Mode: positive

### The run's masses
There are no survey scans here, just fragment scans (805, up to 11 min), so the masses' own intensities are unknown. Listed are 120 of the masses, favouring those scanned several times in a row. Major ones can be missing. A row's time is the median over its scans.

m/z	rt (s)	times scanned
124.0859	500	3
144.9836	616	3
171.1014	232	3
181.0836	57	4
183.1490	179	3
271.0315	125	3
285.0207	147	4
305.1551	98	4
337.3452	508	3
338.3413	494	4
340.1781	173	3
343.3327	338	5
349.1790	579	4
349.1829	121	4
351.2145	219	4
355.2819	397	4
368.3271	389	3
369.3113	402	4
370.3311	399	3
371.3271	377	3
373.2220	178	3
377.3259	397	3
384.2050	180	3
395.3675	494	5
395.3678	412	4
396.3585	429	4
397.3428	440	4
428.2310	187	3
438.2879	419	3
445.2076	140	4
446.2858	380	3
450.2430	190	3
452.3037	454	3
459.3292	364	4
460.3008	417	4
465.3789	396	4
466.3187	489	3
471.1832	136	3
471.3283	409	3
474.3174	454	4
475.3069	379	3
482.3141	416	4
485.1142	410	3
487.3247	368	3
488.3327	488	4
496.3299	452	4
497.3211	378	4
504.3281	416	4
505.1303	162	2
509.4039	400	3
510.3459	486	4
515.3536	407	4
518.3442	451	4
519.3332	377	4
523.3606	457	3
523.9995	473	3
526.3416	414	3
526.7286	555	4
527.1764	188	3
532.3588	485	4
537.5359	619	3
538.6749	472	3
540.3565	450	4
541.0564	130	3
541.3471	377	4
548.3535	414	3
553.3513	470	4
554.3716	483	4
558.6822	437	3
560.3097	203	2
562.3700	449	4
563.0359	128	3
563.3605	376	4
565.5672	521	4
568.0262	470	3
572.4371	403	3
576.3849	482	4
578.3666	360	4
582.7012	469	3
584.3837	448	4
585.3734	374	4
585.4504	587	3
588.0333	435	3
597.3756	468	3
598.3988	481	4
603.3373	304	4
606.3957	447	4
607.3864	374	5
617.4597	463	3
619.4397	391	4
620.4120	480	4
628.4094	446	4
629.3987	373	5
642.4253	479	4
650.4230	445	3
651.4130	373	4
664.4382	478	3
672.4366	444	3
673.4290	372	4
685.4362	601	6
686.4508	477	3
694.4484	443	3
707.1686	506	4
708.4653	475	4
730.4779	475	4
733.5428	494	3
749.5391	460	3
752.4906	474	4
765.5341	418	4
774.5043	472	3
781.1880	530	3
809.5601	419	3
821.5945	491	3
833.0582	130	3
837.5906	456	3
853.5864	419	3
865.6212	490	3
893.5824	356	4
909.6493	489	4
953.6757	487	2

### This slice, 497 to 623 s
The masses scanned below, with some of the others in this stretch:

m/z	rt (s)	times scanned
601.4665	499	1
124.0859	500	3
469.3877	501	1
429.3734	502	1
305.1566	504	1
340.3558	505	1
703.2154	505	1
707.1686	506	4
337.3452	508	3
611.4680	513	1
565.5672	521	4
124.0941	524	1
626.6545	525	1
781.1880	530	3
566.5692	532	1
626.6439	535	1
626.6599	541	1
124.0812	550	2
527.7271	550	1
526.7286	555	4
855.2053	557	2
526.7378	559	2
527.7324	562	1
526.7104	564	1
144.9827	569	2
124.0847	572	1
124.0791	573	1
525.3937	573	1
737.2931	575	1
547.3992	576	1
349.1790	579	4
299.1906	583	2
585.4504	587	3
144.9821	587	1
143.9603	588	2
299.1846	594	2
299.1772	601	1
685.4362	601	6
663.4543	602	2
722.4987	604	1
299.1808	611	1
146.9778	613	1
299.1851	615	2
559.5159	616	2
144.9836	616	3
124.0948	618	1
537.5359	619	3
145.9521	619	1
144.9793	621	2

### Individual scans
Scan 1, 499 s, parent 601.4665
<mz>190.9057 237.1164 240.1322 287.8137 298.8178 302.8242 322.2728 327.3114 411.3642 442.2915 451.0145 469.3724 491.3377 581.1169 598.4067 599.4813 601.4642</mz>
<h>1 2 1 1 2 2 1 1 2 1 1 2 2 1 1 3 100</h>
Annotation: Ion formula probably C32H66NaO8+. Another ion of the same compound would help confirm this.

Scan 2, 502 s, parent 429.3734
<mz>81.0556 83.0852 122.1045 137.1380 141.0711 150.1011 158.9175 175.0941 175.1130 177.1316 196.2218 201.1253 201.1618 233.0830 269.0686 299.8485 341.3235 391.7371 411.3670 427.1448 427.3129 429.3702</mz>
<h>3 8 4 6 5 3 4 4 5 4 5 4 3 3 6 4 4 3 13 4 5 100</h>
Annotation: The ion is C29H49O2+. A better scan would help confirm this.

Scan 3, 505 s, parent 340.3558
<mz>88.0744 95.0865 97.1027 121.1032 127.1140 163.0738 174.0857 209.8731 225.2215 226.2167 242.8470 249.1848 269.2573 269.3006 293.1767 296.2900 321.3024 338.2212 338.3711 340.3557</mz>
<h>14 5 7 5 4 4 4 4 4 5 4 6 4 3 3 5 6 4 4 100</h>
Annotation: Ion formula probably C22H46NO+. A better scan would help confirm this.

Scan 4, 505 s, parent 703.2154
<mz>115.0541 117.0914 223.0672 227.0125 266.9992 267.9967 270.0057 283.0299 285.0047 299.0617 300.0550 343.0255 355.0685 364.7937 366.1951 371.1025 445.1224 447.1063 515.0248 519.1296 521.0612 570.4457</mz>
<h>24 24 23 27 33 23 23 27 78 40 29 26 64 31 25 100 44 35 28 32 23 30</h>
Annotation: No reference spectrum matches. No formula scored well. Low-mass fragments fit 117.0914 C6H13O2+, 115.0541 C9H7+.

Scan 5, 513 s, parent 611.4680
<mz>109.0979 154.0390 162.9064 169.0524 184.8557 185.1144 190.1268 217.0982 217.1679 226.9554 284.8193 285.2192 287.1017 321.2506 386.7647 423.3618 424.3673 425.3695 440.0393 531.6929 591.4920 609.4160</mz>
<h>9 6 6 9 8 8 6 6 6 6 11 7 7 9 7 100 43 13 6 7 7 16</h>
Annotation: Ion formula probably C39H63O5+.
Peaks: 423.3618: C30H47O+

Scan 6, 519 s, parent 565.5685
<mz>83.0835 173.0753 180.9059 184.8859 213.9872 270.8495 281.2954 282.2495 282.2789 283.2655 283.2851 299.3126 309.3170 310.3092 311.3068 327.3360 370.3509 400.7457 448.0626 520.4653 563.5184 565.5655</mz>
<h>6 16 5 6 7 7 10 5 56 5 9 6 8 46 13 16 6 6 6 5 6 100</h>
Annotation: Tentatively N-[2-(hexadecanoylamino)ethyl]octadecanamide, CCCCCCCCCCCCCCCCCC(=O)NCCNC(=O)CCCCCCCCCCCCCCC or a related isomer (C36H72N2O2, [M+H]+). A better scan would help confirm this.
Peaks: 565.5655: C36H73N2O2+ precursor | 327.3360: C20H43N2O+ | 310.3092: C20H40NO+ | 282.2789: C18H36NO+ | 281.2954: C18H37N2+

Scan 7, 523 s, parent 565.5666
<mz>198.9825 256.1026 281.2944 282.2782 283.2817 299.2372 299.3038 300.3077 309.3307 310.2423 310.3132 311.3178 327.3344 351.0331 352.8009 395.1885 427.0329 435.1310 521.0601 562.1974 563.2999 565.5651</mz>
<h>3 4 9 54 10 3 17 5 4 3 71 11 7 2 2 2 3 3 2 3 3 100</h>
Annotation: The ion is C36H73N2O2+. A better scan would help confirm this.

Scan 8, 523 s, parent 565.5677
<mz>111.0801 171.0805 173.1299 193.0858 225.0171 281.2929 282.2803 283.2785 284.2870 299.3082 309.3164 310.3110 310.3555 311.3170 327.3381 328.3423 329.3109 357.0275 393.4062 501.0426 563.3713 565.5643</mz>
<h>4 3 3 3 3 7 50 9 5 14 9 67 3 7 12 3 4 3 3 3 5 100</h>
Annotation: The ion is C36H73N2O2+. A better scan would help confirm this.

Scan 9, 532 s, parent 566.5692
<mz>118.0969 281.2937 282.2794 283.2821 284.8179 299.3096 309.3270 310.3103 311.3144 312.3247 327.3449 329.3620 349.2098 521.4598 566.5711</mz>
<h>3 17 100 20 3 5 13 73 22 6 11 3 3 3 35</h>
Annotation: Likely N-[2-(hexadecanoylamino)ethyl]octadecanamide, CCCCCCCCCCCCCCCCCC(=O)NCCNC(=O)CCCCCCCCCCCCCCC or a close isomer (C36H72N2O2, [M+H]+). Class: Fatty Acyls. What was isolated is the M+1 isotope of that ion.

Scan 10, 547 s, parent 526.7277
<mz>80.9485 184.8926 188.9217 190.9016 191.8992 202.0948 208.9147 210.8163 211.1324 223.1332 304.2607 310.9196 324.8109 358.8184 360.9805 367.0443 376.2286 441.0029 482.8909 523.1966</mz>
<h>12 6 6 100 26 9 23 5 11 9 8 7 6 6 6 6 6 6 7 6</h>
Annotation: Likely inorganic or metal-containing ion.

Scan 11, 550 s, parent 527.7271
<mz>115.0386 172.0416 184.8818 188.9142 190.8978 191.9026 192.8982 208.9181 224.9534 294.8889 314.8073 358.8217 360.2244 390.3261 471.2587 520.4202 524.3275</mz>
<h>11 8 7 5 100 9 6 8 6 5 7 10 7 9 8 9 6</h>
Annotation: Likely inorganic or metal-containing ion.

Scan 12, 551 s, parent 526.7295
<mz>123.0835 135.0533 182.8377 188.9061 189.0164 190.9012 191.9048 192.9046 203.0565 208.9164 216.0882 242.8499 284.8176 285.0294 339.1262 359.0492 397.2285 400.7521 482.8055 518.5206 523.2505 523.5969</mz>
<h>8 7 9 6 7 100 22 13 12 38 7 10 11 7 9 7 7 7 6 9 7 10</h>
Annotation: Likely inorganic or metal-containing ion. A better scan would help confirm this.

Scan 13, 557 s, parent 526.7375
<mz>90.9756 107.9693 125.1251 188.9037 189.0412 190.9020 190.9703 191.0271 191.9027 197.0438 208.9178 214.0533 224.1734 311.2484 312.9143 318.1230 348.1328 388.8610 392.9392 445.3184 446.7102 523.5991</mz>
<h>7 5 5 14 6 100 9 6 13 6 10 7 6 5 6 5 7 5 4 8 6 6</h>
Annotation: Likely inorganic or metal-containing ion.

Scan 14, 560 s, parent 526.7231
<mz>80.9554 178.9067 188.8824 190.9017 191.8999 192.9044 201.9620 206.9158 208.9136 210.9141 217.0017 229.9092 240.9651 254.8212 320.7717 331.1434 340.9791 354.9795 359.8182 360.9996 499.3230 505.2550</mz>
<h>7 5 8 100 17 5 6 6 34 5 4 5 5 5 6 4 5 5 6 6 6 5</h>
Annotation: Likely inorganic or metal-containing ion.

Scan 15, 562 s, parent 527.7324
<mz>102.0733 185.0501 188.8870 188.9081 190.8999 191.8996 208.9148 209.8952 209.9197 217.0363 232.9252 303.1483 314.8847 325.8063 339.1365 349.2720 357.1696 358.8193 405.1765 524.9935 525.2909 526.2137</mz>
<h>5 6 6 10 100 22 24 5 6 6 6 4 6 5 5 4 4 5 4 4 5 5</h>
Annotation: Likely inorganic or metal-containing ion.

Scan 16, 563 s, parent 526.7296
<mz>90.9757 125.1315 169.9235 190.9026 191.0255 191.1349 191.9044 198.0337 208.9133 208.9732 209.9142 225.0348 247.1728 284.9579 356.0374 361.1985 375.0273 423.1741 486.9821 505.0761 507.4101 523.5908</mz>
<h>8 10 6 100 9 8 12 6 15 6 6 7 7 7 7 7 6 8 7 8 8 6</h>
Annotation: Likely inorganic or metal-containing ion. A better scan would help confirm this.

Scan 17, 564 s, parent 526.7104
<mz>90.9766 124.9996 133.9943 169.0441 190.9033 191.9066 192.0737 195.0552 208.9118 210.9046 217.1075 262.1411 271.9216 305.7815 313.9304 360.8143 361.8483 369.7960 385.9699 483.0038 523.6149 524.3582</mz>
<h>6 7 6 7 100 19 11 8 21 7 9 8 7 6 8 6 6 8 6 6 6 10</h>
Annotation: Likely inorganic or metal-containing ion.

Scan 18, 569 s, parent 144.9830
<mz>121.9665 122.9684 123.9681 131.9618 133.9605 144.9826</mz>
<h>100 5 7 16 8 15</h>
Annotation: Likely inorganic or metal-containing ion.

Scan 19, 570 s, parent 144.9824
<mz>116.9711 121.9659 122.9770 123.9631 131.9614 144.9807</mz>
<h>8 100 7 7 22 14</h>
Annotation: Likely inorganic or metal-containing ion.

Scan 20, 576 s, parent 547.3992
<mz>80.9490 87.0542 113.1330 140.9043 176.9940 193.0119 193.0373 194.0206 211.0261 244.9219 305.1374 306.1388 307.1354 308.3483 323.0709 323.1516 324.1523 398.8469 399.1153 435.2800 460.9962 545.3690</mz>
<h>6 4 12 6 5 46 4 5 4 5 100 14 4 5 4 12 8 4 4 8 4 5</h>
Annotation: C33H55O6+; most likely C33H54O6 as [M+H]+. No structure assigned. Class: Benzene and substituted derivatives. A better scan would help confirm this.
Chance of each structure for C33H54O6 [M+H]+: Tris(2-ethylhexyl)trimellitate, CCCCC(CC)COC(=O)c1ccc(C(=O)OCC(CC)CCCC)c(C(=O)OCC(CC)CCCC)c1, p=0.19 | trioctyl benzene-1,2,4-tricarboxylate, CCCCCCCCOC(=O)c1ccc(C(=O)OCCCCCCCC)c(C(=O)OCCCCCCCC)c1, p=0.17 | other, p=0.64
Peaks: 305.1374: C17H21O5+ | 193.0119: C9H5O5+ | 113.1330: C8H17+

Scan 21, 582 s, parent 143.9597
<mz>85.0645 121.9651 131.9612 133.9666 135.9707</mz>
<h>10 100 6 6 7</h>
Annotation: Likely inorganic or metal-containing ion. A better scan would help confirm this.

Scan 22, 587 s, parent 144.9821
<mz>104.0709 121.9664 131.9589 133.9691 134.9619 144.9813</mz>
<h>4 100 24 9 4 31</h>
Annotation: Likely inorganic or metal-containing ion.

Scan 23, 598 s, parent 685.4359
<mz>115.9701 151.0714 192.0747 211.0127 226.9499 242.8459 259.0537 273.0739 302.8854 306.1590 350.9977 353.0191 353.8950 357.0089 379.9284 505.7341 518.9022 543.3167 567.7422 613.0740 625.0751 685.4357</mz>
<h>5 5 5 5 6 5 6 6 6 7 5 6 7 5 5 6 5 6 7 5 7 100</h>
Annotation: Ion formula probably C42H63NaO4P+. Another ion of the same compound would help confirm this.

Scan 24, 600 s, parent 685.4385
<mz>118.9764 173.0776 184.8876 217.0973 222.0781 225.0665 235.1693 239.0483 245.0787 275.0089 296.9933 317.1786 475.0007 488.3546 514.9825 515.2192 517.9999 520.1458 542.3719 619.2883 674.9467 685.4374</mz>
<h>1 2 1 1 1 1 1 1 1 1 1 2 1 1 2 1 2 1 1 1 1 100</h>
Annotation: Ion formula probably C42H63NaO4P+. Another ion of the same compound would help confirm this.

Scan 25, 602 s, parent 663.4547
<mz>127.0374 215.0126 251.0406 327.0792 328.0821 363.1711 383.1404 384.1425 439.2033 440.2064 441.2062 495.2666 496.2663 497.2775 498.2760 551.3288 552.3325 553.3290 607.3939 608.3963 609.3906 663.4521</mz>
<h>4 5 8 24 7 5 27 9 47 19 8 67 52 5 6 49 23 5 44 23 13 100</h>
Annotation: Neutral formula C42H63O4P ([M+H]+); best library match Tris(2,4-di-tert-butylphenyl)phosphate, SMILES CC(C)(C)c1ccc(OP(=O)(Oc2ccc(C(C)(C)C)cc2C(C)(C)C)Oc2ccc(C(C)(C)C)cc2C(C)(C)C)c(C(C)(C)C)c1. (Organic acids and derivatives / Organic phosphoric acids and derivatives).
Peaks: 663.4521: C42H64O4P+ precursor | 608.3963: C38H57O4P+• | 551.3288: C34H48O4P+ | 495.2666: C30H40O4P+ | 439.2033: C26H32O4P+ | 383.1404: C22H24O4P+

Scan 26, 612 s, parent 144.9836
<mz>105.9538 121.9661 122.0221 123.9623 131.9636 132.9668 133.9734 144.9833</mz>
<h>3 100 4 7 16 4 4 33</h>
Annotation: Likely inorganic or metal-containing ion.

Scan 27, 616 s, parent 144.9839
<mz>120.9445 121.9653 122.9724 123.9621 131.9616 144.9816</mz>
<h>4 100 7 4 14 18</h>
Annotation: Likely inorganic or metal-containing ion.

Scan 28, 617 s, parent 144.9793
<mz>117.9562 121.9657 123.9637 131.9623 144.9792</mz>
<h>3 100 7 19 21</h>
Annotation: Likely inorganic or metal-containing ion.

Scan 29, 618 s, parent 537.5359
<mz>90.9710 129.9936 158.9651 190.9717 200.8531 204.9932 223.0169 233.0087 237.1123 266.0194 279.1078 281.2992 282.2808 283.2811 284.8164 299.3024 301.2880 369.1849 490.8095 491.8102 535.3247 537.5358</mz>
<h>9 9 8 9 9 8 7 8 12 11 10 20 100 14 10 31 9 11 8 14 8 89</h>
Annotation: Ion formula probably C34H69N2O2+.

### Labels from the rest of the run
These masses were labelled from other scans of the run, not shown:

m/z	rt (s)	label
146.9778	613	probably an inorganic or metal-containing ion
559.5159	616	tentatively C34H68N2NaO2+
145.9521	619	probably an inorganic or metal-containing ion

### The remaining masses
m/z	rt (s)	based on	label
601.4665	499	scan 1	tentatively C32H66NaO8+
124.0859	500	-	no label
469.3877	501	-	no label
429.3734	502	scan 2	probably C29H49O2+
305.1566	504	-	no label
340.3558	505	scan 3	tentatively C22H46NO+
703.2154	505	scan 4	no label
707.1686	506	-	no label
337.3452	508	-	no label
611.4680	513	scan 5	tentatively C39H63O5+
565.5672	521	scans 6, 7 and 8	tentatively N-[2-(hexadecanoylamino)ethyl]octadecanamide or an isomer, C36H72N2O2 [M+H]+, usually a lab contaminant
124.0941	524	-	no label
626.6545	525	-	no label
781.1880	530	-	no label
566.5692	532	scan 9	perhaps an isotope peak of C36H73N2O2+
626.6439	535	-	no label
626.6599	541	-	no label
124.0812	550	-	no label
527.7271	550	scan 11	probably an inorganic or metal-containing ion
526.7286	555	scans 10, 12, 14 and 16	probably an inorganic or metal-containing ion
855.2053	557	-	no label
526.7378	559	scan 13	probably an inorganic or metal-containing ion
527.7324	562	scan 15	probably an inorganic or metal-containing ion
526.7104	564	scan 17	probably an inorganic or metal-containing ion
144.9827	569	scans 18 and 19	probably an inorganic or metal-containing ion
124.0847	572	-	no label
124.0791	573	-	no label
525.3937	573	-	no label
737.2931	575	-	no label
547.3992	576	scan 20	probably C33H54O6 [M+H]+
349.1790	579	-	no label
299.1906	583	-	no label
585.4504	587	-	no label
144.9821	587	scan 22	probably an inorganic or metal-containing ion
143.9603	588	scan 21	probably an inorganic or metal-containing ion
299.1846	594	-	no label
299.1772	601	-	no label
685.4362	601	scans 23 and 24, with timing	probably [M+Na]+ of the molecule that gives 663.4543 (putatively Tris(2,4-di-tert-butylphenyl)phosphate), usually a lab contaminant
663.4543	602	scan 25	putatively Tris(2,4-di-tert-butylphenyl)phosphate, C42H63O4P [M+H]+, usually a lab contaminant
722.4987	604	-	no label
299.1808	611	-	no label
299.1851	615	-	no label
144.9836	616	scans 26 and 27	probably an inorganic or metal-containing ion
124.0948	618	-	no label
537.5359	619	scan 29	tentatively C34H69N2O2+
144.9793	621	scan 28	probably an inorganic or metal-containing ion

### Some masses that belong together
- At 602 s, 2 masses probably come from one molecule, putatively Tris(2,4-di-tert-butylphenyl)phosphate (C42H63O4P), usually a lab contaminant: 663.4543 [M+H]+ and 685.4362 [M+Na]+.